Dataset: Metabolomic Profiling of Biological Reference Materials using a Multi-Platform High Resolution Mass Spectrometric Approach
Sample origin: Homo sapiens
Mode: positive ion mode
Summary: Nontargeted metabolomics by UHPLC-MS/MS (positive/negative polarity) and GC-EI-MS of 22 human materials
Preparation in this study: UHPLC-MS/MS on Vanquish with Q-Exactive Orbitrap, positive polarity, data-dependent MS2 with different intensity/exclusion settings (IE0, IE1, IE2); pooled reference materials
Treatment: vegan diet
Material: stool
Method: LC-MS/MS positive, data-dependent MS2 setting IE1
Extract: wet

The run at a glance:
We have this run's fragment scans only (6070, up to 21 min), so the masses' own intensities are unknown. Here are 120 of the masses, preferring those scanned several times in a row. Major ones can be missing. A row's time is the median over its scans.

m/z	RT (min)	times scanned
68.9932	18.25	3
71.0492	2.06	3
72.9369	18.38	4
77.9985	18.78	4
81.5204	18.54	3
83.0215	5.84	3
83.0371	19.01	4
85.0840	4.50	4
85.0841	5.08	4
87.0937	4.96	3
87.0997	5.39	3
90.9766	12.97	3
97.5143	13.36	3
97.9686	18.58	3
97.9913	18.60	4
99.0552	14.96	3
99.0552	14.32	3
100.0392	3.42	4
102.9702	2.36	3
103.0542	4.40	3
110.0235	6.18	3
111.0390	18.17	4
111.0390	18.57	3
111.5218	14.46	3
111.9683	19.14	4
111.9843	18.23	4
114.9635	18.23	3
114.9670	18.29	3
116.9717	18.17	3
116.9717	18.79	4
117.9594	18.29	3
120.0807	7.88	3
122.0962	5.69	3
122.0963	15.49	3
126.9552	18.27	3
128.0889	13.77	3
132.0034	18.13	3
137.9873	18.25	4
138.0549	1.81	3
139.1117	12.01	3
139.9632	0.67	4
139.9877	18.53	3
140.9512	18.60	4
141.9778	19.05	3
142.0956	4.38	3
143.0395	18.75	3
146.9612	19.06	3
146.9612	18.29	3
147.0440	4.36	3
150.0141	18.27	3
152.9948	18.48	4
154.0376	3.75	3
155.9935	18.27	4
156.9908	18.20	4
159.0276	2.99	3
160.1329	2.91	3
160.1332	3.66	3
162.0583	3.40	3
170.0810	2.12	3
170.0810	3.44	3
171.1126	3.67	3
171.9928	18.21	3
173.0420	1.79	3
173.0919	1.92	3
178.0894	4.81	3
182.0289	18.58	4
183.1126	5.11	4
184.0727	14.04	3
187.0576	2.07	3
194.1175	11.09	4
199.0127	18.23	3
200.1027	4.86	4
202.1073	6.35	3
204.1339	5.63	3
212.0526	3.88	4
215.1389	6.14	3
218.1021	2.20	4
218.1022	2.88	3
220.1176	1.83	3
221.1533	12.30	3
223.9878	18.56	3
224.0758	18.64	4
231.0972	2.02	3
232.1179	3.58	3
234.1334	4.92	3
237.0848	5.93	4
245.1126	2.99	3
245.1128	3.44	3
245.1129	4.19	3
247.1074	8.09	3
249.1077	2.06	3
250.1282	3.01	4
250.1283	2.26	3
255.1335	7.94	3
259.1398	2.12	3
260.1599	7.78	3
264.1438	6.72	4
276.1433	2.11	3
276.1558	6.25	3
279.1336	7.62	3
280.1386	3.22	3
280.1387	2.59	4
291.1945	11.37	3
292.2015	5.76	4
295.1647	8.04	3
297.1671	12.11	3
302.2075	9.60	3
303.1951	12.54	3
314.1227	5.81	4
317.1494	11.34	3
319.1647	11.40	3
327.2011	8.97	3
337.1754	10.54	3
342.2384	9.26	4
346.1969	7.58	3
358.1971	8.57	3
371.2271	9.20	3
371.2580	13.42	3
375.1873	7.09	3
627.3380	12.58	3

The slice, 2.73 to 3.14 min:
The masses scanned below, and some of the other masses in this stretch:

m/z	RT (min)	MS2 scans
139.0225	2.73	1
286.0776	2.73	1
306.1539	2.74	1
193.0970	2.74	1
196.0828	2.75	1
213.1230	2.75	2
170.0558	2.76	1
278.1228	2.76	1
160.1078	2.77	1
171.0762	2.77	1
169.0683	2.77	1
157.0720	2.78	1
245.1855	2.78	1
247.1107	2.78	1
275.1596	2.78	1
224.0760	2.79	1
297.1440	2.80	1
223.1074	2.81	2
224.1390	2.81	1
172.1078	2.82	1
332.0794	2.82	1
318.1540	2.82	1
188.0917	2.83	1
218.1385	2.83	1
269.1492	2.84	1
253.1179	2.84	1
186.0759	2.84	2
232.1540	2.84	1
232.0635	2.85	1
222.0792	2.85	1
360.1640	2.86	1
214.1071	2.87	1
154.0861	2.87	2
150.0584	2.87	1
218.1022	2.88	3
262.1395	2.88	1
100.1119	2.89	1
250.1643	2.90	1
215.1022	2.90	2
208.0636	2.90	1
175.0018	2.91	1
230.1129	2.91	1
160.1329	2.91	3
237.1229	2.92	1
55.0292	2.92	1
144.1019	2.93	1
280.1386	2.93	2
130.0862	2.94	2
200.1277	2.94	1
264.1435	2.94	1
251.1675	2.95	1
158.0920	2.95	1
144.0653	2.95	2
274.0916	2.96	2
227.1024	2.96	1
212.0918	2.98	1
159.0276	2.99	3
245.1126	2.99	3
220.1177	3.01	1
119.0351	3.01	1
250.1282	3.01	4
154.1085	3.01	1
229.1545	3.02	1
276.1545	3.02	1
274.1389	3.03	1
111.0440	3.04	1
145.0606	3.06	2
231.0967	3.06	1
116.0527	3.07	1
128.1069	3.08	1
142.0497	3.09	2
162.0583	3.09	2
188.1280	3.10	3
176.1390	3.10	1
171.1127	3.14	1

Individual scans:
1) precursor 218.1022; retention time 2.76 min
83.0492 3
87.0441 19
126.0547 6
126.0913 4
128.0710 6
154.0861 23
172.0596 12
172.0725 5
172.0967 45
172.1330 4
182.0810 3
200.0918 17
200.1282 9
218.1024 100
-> The ion is C9H16NO5+.
Assigned peaks:
- 83.0492 C5H7O+ loss of C4H9NO4
- 87.0441 C4H7O2+ loss of C5H9NO3
- 126.0547 C6H8NO2+ loss of C3H8O3
- 126.0913 C7H12NO+ loss of C2H4O4
- 128.0710 C6H10NO2+ loss of C3H6O3
- 154.0861 C8H12NO2+ loss of CH2O2 + H2O
- 172.0596 C7H10NO4+ loss of C2H6O
- 172.0967 C8H14NO3+ loss of CH2O2
- 182.0810 C9H12NO3+ loss of 2 H2O
- 200.0918 C9H14NO4+ loss of H2O
- 218.1024 C9H16NO5+ precursor

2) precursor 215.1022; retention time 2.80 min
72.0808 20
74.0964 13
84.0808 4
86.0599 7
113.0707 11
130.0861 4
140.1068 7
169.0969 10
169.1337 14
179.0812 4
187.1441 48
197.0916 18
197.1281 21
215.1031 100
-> Ion formula probably C9H15N2O4+.
Assigned peaks:
- 72.0808 C4H10N+ loss of C5H5NO4
- 74.0964 C4H12N+ loss of C5H3NO4
- 84.0808 C5H10N+ loss of C4H5NO4
- 86.0599 C4H8NO+ loss of C5H7NO3
- 113.0707 C5H9N2O+ loss of C4H6O3
- 130.0861 C6H12NO2+ loss of C3H3NO2
- 140.1068 C8H14NO+ loss of CHNO3
- 169.0969 C8H13N2O2+ loss of CH2O2
- 179.0812 C9H11N2O2+ loss of 2 H2O
- 197.0916 C9H13N2O3+ loss of H2O
- 215.1031 C9H15N2O4+ precursor

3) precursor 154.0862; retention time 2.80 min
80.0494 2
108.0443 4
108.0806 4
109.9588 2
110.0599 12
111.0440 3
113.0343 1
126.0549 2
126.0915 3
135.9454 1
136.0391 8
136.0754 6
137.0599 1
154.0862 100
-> The ion is C8H12NO2+.
Assigned peaks:
- 80.0494 C5H6N+ loss of C3H6O2
- 108.0443 C6H6NO+ loss of C2H6O
- 108.0806 C7H10N+ loss of CH2O2
- 110.0599 C6H8NO+ loss of C2H4O
- 111.0440 C6H7O2+ loss of C2H5N
- 126.0549 C6H8NO2+ loss of C2H4
- 126.0915 C7H12NO+ loss of CO
- 136.0754 C8H10NO+ loss of H2O
- 137.0599 C8H9O2+ loss of NH3
- 154.0862 C8H12NO2+ precursor

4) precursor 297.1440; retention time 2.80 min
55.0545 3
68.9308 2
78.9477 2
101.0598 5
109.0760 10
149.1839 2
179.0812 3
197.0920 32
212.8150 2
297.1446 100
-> Formula candidates: C14H21N2O5+, score 0.81. Top candidate: [M+H]+ of C14H20N2O5. Under C14H21N2O5+: fragment formulas: 197.0920 C9H13N2O3+, 179.0812 C9H11N2O2+, 109.0760 C6H9N2+, 101.0598 C5H9O2+, 55.0545 C4H7+.

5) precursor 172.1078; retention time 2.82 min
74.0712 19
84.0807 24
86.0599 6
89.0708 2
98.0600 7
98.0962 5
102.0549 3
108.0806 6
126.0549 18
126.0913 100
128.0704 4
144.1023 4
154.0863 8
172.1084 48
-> Likely formula C7H13N3O2 ([M+H]+, ion C7H14N3O2+).

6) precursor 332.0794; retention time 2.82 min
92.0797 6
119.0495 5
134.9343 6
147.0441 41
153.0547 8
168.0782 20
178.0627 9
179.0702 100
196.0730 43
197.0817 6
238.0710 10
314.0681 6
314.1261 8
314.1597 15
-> Formula candidates: C13H18NO7S+, score 0.90. Top candidate: [M+H]+ of C13H17NO7S. Under C13H18NO7S+: assigned product ions: 314.0681 C13H16NO6S+, 238.0710 C11H12NO5+, 197.0817 C10H13O4+, 179.0702 C10H11O3+, 153.0547 C8H9O3+, 147.0441 C9H7O2+, 119.0495 C8H7O+.

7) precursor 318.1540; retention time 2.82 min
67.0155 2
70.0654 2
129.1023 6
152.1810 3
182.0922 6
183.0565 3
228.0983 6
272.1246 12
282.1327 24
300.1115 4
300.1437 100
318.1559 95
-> Ion formula probably C14H24NO7+. Another ion of the same compound would help confirm this.
Assigned peaks:
- 272.1246 C13H20O6+•
- 282.1327 C14H20NO5+ loss of 2 H2O
- 300.1437 C14H22NO6+ loss of H2O
- 318.1559 C14H24NO7+ precursor

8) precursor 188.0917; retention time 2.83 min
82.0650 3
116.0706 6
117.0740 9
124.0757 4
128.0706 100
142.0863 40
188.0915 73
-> Likely formula C8H13NO4 ([M+H]+, ion C8H14NO4+). Class: Carboxylic acids and derivatives.
Chance of each structure for C8H13NO4 [M+H]+:
- 1-(2-carboxyethyl)pyrrolidine-2-carboxylic acid, O=C(O)CCN1CCCC1C(=O)O: 0.45
- 6-(carboxymethyl)piperidine-2-carboxylic acid, O=C(O)CC1CCCC(C(=O)O)N1: 0.03
- not listed: 0.52
Assigned peaks:
- 116.0706 C5H10NO2+ loss of C3H4O2
- 124.0757 C7H10NO+ loss of CH2O2 + H2O
- 128.0706 C6H10NO2+ loss of C2H4O2
- 142.0863 C7H12NO2+ loss of CH2O2
- 188.0915 C8H14NO4+ precursor

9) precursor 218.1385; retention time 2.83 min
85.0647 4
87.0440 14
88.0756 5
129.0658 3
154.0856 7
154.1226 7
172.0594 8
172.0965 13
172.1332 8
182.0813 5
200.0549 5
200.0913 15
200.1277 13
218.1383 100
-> The ion is C10H20NO4+.
Assigned peaks:
- 85.0647 C5H9O+ loss of C5H11NO3
- 87.0440 C4H7O2+ loss of C6H13NO2
- 88.0756 C4H10NO+ loss of C6H10O3
- 154.0856 C8H12NO2+
- 154.1226 C9H16NO+ loss of CH2O2 + H2O
- 172.0965 C8H14NO3+ loss of C2H6O
- 172.1332 C9H18NO2+ loss of CH2O2
- 200.1277 C10H18NO3+ loss of H2O
- 218.1383 C10H20NO4+ precursor

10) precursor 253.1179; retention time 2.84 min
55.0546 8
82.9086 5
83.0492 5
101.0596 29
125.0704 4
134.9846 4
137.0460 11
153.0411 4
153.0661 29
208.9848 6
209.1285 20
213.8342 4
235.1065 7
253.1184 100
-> Likely formula C12H16N2O4 ([M+H]+, ion C12H17N2O4+).
Assigned peaks:
- 55.0546 C4H7+ loss of C8H10N2O4
- 83.0492 C5H7O+ loss of C7H10N2O3
- 101.0596 C5H9O2+ loss of C7H8N2O2
- 125.0704 C6H9N2O+ loss of C6H8O3
- 153.0411 C7H7NO3+•
- 153.0661 C7H9N2O2+ loss of C5H8O2
- 209.1285 C11H17N2O2+ loss of CO2
- 253.1184 C12H17N2O4+ precursor

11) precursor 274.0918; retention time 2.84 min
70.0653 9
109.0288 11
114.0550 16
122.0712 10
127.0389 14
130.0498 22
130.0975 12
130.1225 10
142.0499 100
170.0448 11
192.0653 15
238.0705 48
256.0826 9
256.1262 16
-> Ion formula probably C11H16NO7+.
Assigned peaks:
- 70.0653 C4H8N+
- 109.0288 C6H5O2+ loss of C5H11NO5
- 114.0550 C5H8NO2+ loss of C6H8O5
- 127.0389 C6H7O3+ loss of C5H9NO4
- 130.0498 C5H8NO3+ loss of C6H8O4
- 142.0499 C6H8NO3+ loss of C5H8O4
- 170.0448 C7H8NO4+ loss of C4H8O3
- 192.0653 C10H10NO3+
- 238.0705 C11H12NO5+ loss of 2 H2O

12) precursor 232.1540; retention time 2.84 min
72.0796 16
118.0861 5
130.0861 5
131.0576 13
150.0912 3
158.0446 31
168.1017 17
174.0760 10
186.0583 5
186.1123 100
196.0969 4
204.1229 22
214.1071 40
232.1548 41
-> The ion is C11H22NO4+.
Assigned peaks:
- 118.0861 C5H12NO2+ loss of C6H10O2
- 130.0861 C6H12NO2+ loss of C5H10O2
- 168.1017 C9H14NO2+
- 174.0760 C7H12NO4+ loss of C4H10
- 186.1123 C9H16NO3+ loss of C2H6O
- 204.1229 C9H18NO4+ loss of C2H4
- 232.1548 C11H22NO4+ precursor

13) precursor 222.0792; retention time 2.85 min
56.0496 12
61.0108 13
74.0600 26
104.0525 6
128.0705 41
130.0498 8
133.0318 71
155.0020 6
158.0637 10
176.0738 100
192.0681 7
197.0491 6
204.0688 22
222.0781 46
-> Likely formula C8H15NO4S ([M+H]+, ion C8H16NO4S+). Class: Carboxylic acids and derivatives.
Assigned peaks:
- 56.0496 C3H6N+ loss of C5H10O4S
- 61.0108 C2H5S+ loss of C6H11NO4
- 74.0600 C3H8NO+ loss of C5H8O3S
- 104.0525 C4H10NS+ loss of C4H6O4
- 128.0705 C6H10NO2+ loss of C2H6O2S
- 130.0498 C5H8NO3+ loss of C3H8OS
- 133.0318 C5H9O2S+ loss of C3H7NO2
- 158.0637 C7H12NOS+ loss of CH2O2 + H2O
- 176.0738 C7H14NO2S+ loss of CH2O2
- 192.0681 C7H14NO3S+ loss of CH2O
- 204.0688 C8H14NO3S+ loss of H2O
- 222.0781 C8H16NO4S+ precursor

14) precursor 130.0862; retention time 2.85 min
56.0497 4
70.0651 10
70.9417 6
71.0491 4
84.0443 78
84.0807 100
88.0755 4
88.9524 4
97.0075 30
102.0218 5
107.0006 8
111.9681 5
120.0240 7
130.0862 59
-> The ion is C6H12NO2+.
Assigned peaks:
- 70.0651 C4H8N+ loss of C2H4O2
- 71.0491 C4H7O+ loss of C2H5NO
- 84.0443 C4H6NO+ loss of C2H6O
- 84.0807 C5H10N+ loss of CH2O2
- 130.0862 C6H12NO2+ precursor

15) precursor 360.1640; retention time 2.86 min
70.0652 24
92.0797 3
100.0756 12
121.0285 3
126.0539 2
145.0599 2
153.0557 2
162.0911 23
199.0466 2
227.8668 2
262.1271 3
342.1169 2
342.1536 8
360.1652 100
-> Ion formula probably C16H26NO8+.
Assigned peaks:
- 70.0652 C4H8N+
- 100.0756 C5H10NO+
- 121.0285 C7H5O2+
- 126.0539 C6H8NO2+
- 162.0911 C10H12NO+ loss of C6H14O7
- 342.1536 C16H24NO7+ loss of H2O
- 360.1652 C16H26NO8+ precursor

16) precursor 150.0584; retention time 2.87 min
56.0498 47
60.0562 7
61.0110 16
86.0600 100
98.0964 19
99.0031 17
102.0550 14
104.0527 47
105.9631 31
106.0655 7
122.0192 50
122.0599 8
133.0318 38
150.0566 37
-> Likely Methionine, CSCCC(N)C(=O)O (C5H11NO2S, [M+H]+). Class: Carboxylic acids and derivatives. This scan alone may not settle the call.
Chance of each structure for C5H11NO2S [M+H]+:
- Methionine, CSCCC(N)C(=O)O: 0.85
- not listed: 0.15
Assigned peaks:
- 56.0498 C3H6N+ loss of C2H6O2S
- 61.0110 C2H5S+ loss of C3H7NO2
- 86.0600 C4H8NO+ loss of CH4OS
- 102.0550 C4H8NO2+ loss of CH4S
- 104.0527 C4H10NS+ loss of CH2O2
- 133.0318 C5H9O2S+ loss of NH3
- 150.0566 C5H12NO2S+ precursor

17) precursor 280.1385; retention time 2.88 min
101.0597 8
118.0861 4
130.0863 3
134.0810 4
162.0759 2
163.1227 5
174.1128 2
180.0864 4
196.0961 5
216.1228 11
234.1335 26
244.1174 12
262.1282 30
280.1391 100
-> Likely formula C11H21NO7 ([M+H]+, ion C11H22NO7+).
Assigned peaks:
- 101.0597 C5H9O2+ loss of C6H13NO5
- 118.0861 C5H12NO2+ loss of C6H10O5
- 130.0863 C6H12NO2+ loss of C5H10O5
- 134.0810 C5H12NO3+ loss of C6H10O4
- 162.0759 C6H12NO4+ loss of C5H10O3
- 174.1128 C8H16NO3+ loss of C3H6O4
- 180.0864 C6H14NO5+ loss of C5H8O2
- 196.0961 C10H14NO3+
- 216.1228 C10H18NO4+ loss of CH2O2 + H2O
- 234.1335 C10H20NO5+ loss of CH2O2
- 244.1174 C11H18NO5+ loss of 2 H2O
- 262.1282 C11H20NO6+ loss of H2O
- 280.1391 C11H22NO7+ precursor

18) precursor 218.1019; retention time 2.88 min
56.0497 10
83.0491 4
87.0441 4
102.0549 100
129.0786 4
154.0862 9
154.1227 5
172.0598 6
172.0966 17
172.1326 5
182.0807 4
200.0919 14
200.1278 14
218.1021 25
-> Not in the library, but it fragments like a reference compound (CCNC(CC(=O)O)C(=O)O) offset by +56.0262 = +C3H4O. That gives C9H15NO5 ([M+H]+). Treat the relationship as a lead only.
Assigned peaks:
- 56.0497 C3H6N+ loss of C6H10O5
- 102.0549 C4H8NO2+ loss of C5H8O3
- 154.0862 C8H12NO2+ loss of CH2O2 + H2O
- 172.0966 C8H14NO3+ loss of CH2O2
- 200.0919 C9H14NO4+ loss of H2O
- 218.1021 C9H16NO5+ precursor

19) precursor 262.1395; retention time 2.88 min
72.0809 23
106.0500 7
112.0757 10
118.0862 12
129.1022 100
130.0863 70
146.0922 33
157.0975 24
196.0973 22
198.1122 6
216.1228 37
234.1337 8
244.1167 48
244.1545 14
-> Likely formula C10H19N3O5 ([M+H]+, ion C10H20N3O5+).
Chance of each structure for C10H19N3O5 [M+H]+:
- Gly-Val-Ser, CC(C)C(NC(=O)CN)C(=O)NC(CO)C(=O)O: 0.10
- not listed: 0.90
Assigned peaks:
- 72.0809 C4H10N+ loss of C6H10N2O5
- 106.0500 C3H8NO3+ loss of C7H12N2O2
- 112.0757 C6H10NO+ loss of C4H10N2O4
- 118.0862 C5H12NO2+ loss of C5H8N2O3
- 129.1022 C6H13N2O+ loss of C4H7NO4
- 130.0863 C6H12NO2+ loss of C4H8N2O3
- 146.0922 C5H12N3O2+ loss of C5H8O3
- 157.0975 C7H13N2O2+ loss of C3H7NO3

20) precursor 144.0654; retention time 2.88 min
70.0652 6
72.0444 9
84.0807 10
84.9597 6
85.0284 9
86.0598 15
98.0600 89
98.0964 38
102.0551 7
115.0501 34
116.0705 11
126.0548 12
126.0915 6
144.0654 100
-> The ion is C6H10NO3+.
Assigned peaks:
- 70.0652 C4H8N+ loss of C2H2O3
- 72.0444 C3H6NO+ loss of C3H4O2
- 85.0284 C4H5O2+ loss of C2H5NO
- 86.0598 C4H8NO+ loss of C2H2O2
- 98.0600 C5H8NO+ loss of CH2O2
- 102.0551 C4H8NO2+ loss of C2H2O
- 116.0705 C5H10NO2+ loss of CO
- 126.0548 C6H8NO2+ loss of H2O
- 144.0654 C6H10NO3+ precursor

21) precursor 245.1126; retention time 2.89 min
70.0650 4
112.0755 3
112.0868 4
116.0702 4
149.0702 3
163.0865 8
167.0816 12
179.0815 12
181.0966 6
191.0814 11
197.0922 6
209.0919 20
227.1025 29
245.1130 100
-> The ion is C10H17N2O5+.
Chance of each structure for C10H16N2O5 [M+H]+:
- Glu-Pro, NC(CCC(=O)O)C(=O)N1CCCC1C(=O)O: 0.24
- not listed: 0.76
Assigned peaks:
- 70.0650 C4H8N+ loss of C6H9NO5
- 112.0755 C6H10NO+ loss of C4H7NO4
- 116.0702 C5H10NO2+ loss of C5H7NO3
- 149.0702 C8H9N2O+
- 163.0865 C9H11N2O+
- 167.0816 C8H11N2O2+ loss of C2H6O3
- 179.0815 C9H11N2O2+
- 181.0966 C9H13N2O2+ loss of CH2O2 + H2O
- 191.0814 C10H11N2O2+ loss of 3 H2O
- 197.0922 C9H13N2O3+ loss of CH4O2
- 209.0919 C10H13N2O3+ loss of 2 H2O
- 227.1025 C10H15N2O4+ loss of H2O
- 245.1130 C10H17N2O5+ precursor

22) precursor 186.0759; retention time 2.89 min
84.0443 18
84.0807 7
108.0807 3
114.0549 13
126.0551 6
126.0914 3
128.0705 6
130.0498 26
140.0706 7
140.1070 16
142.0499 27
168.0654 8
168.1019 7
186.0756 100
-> The ion is C8H12NO4+.
Assigned peaks:
- 84.0443 C4H6NO+ loss of C4H6O3
- 84.0807 C5H10N+ loss of C3H2O4
- 108.0807 C7H10N+ loss of CH2O4
- 114.0549 C5H8NO2+ loss of C3H4O2
- 126.0551 C6H8NO2+ loss of C2H4O2
- 128.0705 C6H10NO2+ loss of C2H2O2
- 130.0498 C5H8NO3+ loss of C3H4O
- 140.0706 C7H10NO2+ loss of CH2O2
- 142.0499 C6H8NO3+ loss of C2H4O
- 168.0654 C8H10NO3+ loss of H2O
- 186.0756 C8H12NO4+ precursor

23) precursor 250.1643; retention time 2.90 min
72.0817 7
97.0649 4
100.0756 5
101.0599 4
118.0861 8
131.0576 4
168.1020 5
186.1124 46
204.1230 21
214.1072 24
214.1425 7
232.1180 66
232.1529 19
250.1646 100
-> Ion formula probably C11H24NO5+. Another ion of the same compound would help confirm this.

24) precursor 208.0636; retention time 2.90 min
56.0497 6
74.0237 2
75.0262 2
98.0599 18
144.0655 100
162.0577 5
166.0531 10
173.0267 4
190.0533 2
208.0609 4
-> Likely formula C7H13NO4S ([M+H]+, ion C7H14NO4S+).
Chance of each structure for C7H13NO4S [M+H]+:
- N-Acetylmethionine sulfoxide, CC(=O)NC(CCS(C)=O)C(=O)O: 0.23
- not listed: 0.77
Assigned peaks:
- 56.0497 C3H6N+ loss of C4H8O4S
- 98.0599 C5H8NO+ loss of C2H6O3S
- 144.0655 C6H10NO3+ loss of CH4OS
- 162.0577 C6H12NO2S+ loss of CH2O2
- 166.0531 C5H12NO3S+ loss of C2H2O
- 173.0267 C7H9O3S+ loss of H2O + NH3

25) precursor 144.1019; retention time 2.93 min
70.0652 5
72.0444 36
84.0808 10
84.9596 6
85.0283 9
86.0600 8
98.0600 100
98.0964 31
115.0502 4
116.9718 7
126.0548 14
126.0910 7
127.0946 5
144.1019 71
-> The ion is C7H14NO2+.
Assigned peaks:
- 70.0652 C4H8N+ loss of C3H6O2
- 72.0444 C3H6NO+ loss of C4H8O
- 84.0808 C5H10N+ loss of C2H4O2
- 85.0283 C4H5O2+ loss of C3H9N
- 86.0600 C4H8NO+ loss of C3H6O
- 98.0600 C5H8NO+ loss of C2H6O
- 98.0964 C6H12N+ loss of CH2O2
- 126.0910 C7H12NO+ loss of H2O
- 144.1019 C7H14NO2+ precursor

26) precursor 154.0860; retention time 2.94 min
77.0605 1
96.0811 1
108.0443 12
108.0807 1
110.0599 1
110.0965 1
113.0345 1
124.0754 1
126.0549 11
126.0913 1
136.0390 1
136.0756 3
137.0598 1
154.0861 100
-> The ion is C8H12NO2+.
Assigned peaks:
- 77.0605 C3H9O2+ loss of C5H3N
- 96.0811 C6H10N+ loss of C2H2O2
- 108.0443 C6H6NO+ loss of C2H6O
- 108.0807 C7H10N+ loss of CH2O2
- 110.0599 C6H8NO+ loss of C2H4O
- 110.0965 C7H12N+ loss of CO2
- 124.0754 C7H10NO+ loss of CH2O
- 126.0549 C6H8NO2+ loss of C2H4
- 126.0913 C7H12NO+ loss of CO
- 136.0756 C8H10NO+ loss of H2O
- 137.0598 C8H9O2+ loss of NH3
- 154.0861 C8H12NO2+ precursor

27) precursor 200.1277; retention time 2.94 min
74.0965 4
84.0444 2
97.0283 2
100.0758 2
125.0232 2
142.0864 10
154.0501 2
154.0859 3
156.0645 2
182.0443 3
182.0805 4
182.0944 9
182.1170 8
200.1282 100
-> The ion is C10H18NO3+.
Assigned peaks:
- 74.0965 C4H12N+ loss of C6H6O3
- 84.0444 C4H6NO+ loss of C6H12O2
- 97.0283 C5H5O2+ loss of C5H13NO
- 100.0758 C5H10NO+ loss of C5H8O2
- 142.0864 C7H12NO2+ loss of C3H6O
- 154.0859 C8H12NO2+ loss of C2H6O
- 156.0645 C7H10NO3+ loss of C3H8
- 182.0944 C10H14O3+•
- 182.1170 C10H16NO2+ loss of H2O
- 200.1282 C10H18NO3+ precursor

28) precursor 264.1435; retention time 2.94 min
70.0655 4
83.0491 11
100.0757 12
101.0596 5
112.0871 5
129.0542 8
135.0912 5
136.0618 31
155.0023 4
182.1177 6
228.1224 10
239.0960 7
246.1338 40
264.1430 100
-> The ion is C11H22NO6+.
Assigned peaks:
- 70.0655 C4H8N+ loss of C7H14O6
- 83.0491 C5H7O+ loss of C6H15NO5
- 100.0757 C5H10NO+ loss of C6H12O5
- 101.0596 C5H9O2+ loss of C6H13NO4
- 129.0542 C6H9O3+ loss of C5H13NO3
- 182.1177 C10H16NO2+
- 228.1224 C11H18NO4+ loss of 2 H2O
- 246.1338 C11H20NO5+ loss of H2O
- 264.1430 C11H22NO6+ precursor

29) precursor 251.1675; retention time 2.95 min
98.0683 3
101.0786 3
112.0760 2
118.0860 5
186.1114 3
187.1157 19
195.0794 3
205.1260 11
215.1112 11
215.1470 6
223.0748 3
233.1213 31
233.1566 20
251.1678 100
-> Mass differences fit H2O to 233.1566, 2 H2O to 215.1470, C2H6O to 205.1260.

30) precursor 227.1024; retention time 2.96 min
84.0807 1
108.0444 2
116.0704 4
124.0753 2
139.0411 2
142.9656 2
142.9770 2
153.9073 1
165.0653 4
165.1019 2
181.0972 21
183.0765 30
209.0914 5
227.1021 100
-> The ion is C10H15N2O4+. Class: Carboxylic acids and derivatives.
Assigned peaks:
- 84.0807 C5H10N+ loss of C5H5NO4
- 108.0444 C6H6NO+ loss of C4H9NO3
- 116.0704 C5H10NO2+ loss of C5H5NO2
- 124.0753 C7H10NO+ loss of C3H5NO3
- 165.0653 C8H9N2O2+ loss of C2H6O2
- 165.1019 C9H13N2O+ loss of CH2O3
- 181.0972 C9H13N2O2+ loss of CH2O2
- 183.0765 C8H11N2O3+ loss of C2H4O
- 209.0914 C10H13N2O3+ loss of H2O
- 227.1021 C10H15N2O4+ precursor

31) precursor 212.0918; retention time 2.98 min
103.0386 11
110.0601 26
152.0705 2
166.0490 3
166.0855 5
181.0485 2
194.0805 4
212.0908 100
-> Likely formula C10H13NO4 ([M+H]+, ion C10H14NO4+).
Assigned peaks:
- 103.0386 C4H7O3+ loss of C6H7NO
- 110.0601 C6H8NO+ loss of C4H6O3
- 152.0705 C8H10NO2+ loss of C2H4O2
- 166.0490 C8H8NO3+ loss of C2H6O
- 166.0855 C9H12NO2+ loss of CH2O2
- 181.0485 C9H9O4+ loss of CH5N
- 194.0805 C10H12NO3+ loss of H2O
- 212.0908 C10H14NO4+ precursor

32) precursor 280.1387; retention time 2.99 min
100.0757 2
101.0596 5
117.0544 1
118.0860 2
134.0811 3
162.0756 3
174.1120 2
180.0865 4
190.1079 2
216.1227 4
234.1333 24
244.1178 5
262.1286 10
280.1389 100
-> Likely formula C11H21NO7 ([M+H]+, ion C11H22NO7+).
Assigned peaks:
- 100.0757 C5H10NO+ loss of C6H12O6
- 101.0596 C5H9O2+ loss of C6H13NO5
- 117.0544 C5H9O3+ loss of C6H13NO4
- 118.0860 C5H12NO2+ loss of C6H10O5
- 134.0811 C5H12NO3+ loss of C6H10O4
- 162.0756 C6H12NO4+ loss of C5H10O3
- 174.1120 C8H16NO3+ loss of C3H6O4
- 180.0865 C6H14NO5+ loss of C5H8O2
- 190.1079 C8H16NO4+ loss of C3H6O3
- 216.1227 C10H18NO4+ loss of CH2O2 + H2O
- 234.1333 C10H20NO5+ loss of CH2O2
- 244.1178 C11H18NO5+ loss of 2 H2O
- 262.1286 C11H20NO6+ loss of H2O
- 280.1389 C11H22NO7+ precursor

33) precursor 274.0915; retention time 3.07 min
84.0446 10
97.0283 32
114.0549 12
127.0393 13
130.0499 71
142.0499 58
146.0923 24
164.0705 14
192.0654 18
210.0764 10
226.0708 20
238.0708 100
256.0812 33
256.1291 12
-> The ion is C11H16NO7+.
Chance of each structure for C11H17NO8 [M+H-H2O]+:
- N-Fructosyl pyroglutamate, O=C(O)C1CCC(=O)N1CC1(O)OC(CO)C(O)C1O: 0.12
- O=C(O)C1CCC(=O)N1CC1(O)OCC(O)C(O)C1O: 0.07
- O=C(CN1C(=O)CCC1C(=O)O)C(O)C(O)C(O)CO: 0.04
- not listed: 0.77
Assigned peaks:
- 84.0446 C4H6NO+ loss of C7H10O6
- 97.0283 C5H5O2+ loss of C6H11NO5
- 114.0549 C5H8NO2+ loss of C6H8O5
- 127.0393 C6H7O3+ loss of C5H9NO4
- 130.0499 C5H8NO3+ loss of C6H8O4
- 142.0499 C6H8NO3+ loss of C5H8O4
- 164.0705 C9H10NO2+ loss of C2H6O5
- 192.0654 C10H10NO3+
- 210.0764 C10H12NO4+ loss of CH2O2 + H2O
- 226.0708 C10H12NO5+ loss of CH4O2
- 238.0708 C11H12NO5+ loss of 2 H2O
- 256.0812 C11H14NO6+ loss of H2O

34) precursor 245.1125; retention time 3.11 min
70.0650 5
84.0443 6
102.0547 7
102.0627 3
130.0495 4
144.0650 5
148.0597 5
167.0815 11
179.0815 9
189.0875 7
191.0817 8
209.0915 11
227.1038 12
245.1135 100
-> Likely formula C10H16N2O5 ([M+H]+, ion C10H17N2O5+).
Chance of each structure for C10H16N2O5 [M+H]+:
- OCC(O)Cc1cnc(C(O)C(O)CO)cn1: 0.06
- 1-[6-(3,3-dihydroxypropyl)pyrazin-2-yl]propane-1,2,3-triol, OCC(O)C(O)c1cncc(CCC(O)O)n1: 0.05
- not listed: 0.89
Assigned peaks:
- 70.0650 C4H8N+ loss of C6H9NO5
- 84.0443 C4H6NO+ loss of C6H11NO4
- 102.0547 C4H8NO2+ loss of C6H9NO3
- 130.0495 C5H8NO3+ loss of C5H9NO2
- 144.0650 C6H10NO3+ loss of C4H7NO2
- 148.0597 C5H10NO4+ loss of C5H7NO
- 167.0815 C8H11N2O2+ loss of C2H6O3
- 179.0815 C9H11N2O2+
- 189.0875 C7H13N2O4+ loss of C3H4O
- 191.0817 C10H11N2O2+ loss of 3 H2O
- 209.0915 C10H13N2O3+ loss of 2 H2O
- 245.1135 C10H17N2O5+ precursor

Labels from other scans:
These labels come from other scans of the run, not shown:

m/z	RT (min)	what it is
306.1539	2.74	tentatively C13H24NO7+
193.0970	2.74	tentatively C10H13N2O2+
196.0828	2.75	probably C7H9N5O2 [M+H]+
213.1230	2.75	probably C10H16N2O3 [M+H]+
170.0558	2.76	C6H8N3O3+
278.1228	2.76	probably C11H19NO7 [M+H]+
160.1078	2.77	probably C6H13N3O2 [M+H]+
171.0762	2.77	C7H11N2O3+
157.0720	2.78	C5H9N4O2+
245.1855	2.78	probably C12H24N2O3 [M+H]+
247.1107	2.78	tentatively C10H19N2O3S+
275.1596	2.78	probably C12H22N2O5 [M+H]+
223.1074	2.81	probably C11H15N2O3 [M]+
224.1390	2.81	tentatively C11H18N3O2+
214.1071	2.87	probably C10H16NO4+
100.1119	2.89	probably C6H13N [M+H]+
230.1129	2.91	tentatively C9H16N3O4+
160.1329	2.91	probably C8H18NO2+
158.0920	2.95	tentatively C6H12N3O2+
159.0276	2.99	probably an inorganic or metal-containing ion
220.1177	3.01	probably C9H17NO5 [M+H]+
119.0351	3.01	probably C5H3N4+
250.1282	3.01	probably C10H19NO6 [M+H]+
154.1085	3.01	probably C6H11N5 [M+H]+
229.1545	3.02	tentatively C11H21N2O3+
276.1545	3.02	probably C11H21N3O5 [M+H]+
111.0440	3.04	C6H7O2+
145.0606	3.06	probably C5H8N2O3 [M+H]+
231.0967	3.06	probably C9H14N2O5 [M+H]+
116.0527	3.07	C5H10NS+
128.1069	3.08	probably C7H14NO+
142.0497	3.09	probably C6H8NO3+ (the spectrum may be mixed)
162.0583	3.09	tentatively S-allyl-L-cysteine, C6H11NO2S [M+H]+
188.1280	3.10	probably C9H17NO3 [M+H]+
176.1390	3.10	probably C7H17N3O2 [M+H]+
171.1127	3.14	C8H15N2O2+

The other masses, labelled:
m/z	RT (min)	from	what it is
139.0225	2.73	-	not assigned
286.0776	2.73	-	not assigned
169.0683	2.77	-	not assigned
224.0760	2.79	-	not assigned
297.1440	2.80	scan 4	not assigned
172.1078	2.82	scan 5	probably C7H13N3O2 [M+H]+
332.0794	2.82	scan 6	not assigned
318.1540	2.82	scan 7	tentatively C14H24NO7+
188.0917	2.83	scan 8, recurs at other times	probably C8H13NO4 [M+H]+ (perhaps background, or a peak's tail)
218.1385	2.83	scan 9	C10H20NO4+
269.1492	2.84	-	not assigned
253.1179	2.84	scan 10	probably C12H16N2O4 [M+H]+
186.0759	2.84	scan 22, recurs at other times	C8H12NO4+ (perhaps background, or a peak's tail)
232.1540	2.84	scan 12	C11H22NO4+
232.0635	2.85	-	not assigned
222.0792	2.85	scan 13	probably C8H15NO4S [M+H]+
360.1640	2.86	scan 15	tentatively C16H26NO8+
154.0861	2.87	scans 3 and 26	C8H12NO2+
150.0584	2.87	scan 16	likely Methionine, C5H11NO2S [M+H]+
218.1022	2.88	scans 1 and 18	probably C9H15NO5 [M+H]+
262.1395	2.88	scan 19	probably C10H19N3O5 [M+H]+
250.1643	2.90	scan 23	tentatively C11H24NO5+
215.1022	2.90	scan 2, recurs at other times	tentatively C9H15N2O4+ (perhaps background, or a peak's tail)
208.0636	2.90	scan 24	probably C7H13NO4S [M+H]+
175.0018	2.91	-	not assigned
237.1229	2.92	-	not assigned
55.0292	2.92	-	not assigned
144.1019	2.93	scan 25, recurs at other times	C7H14NO2+ (perhaps background, or a peak's tail)
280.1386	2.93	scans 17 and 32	probably C11H21NO7 [M+H]+
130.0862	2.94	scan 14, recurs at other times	C6H12NO2+ (perhaps background, or a peak's tail)
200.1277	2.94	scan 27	C10H18NO3+
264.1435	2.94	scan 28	C11H22NO6+
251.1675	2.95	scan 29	not assigned
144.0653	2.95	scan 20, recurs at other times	C6H10NO3+ (perhaps background, or a peak's tail)
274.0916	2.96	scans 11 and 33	tentatively C11H16NO7+
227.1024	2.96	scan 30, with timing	probably [M+H-H2O]+ of the molecule that gives 245.1126 (C10H16N2O5)
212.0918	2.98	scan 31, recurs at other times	probably C10H13NO4 [M+H]+ (perhaps background, or a peak's tail)
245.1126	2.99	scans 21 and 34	probably C10H16N2O5 [M+H]+
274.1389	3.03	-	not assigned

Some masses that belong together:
- At 2.99 min, 2 masses probably come from one molecule, C10H16N2O5: 245.1126 [M+H]+ and 227.1024 [M+H-H2O]+.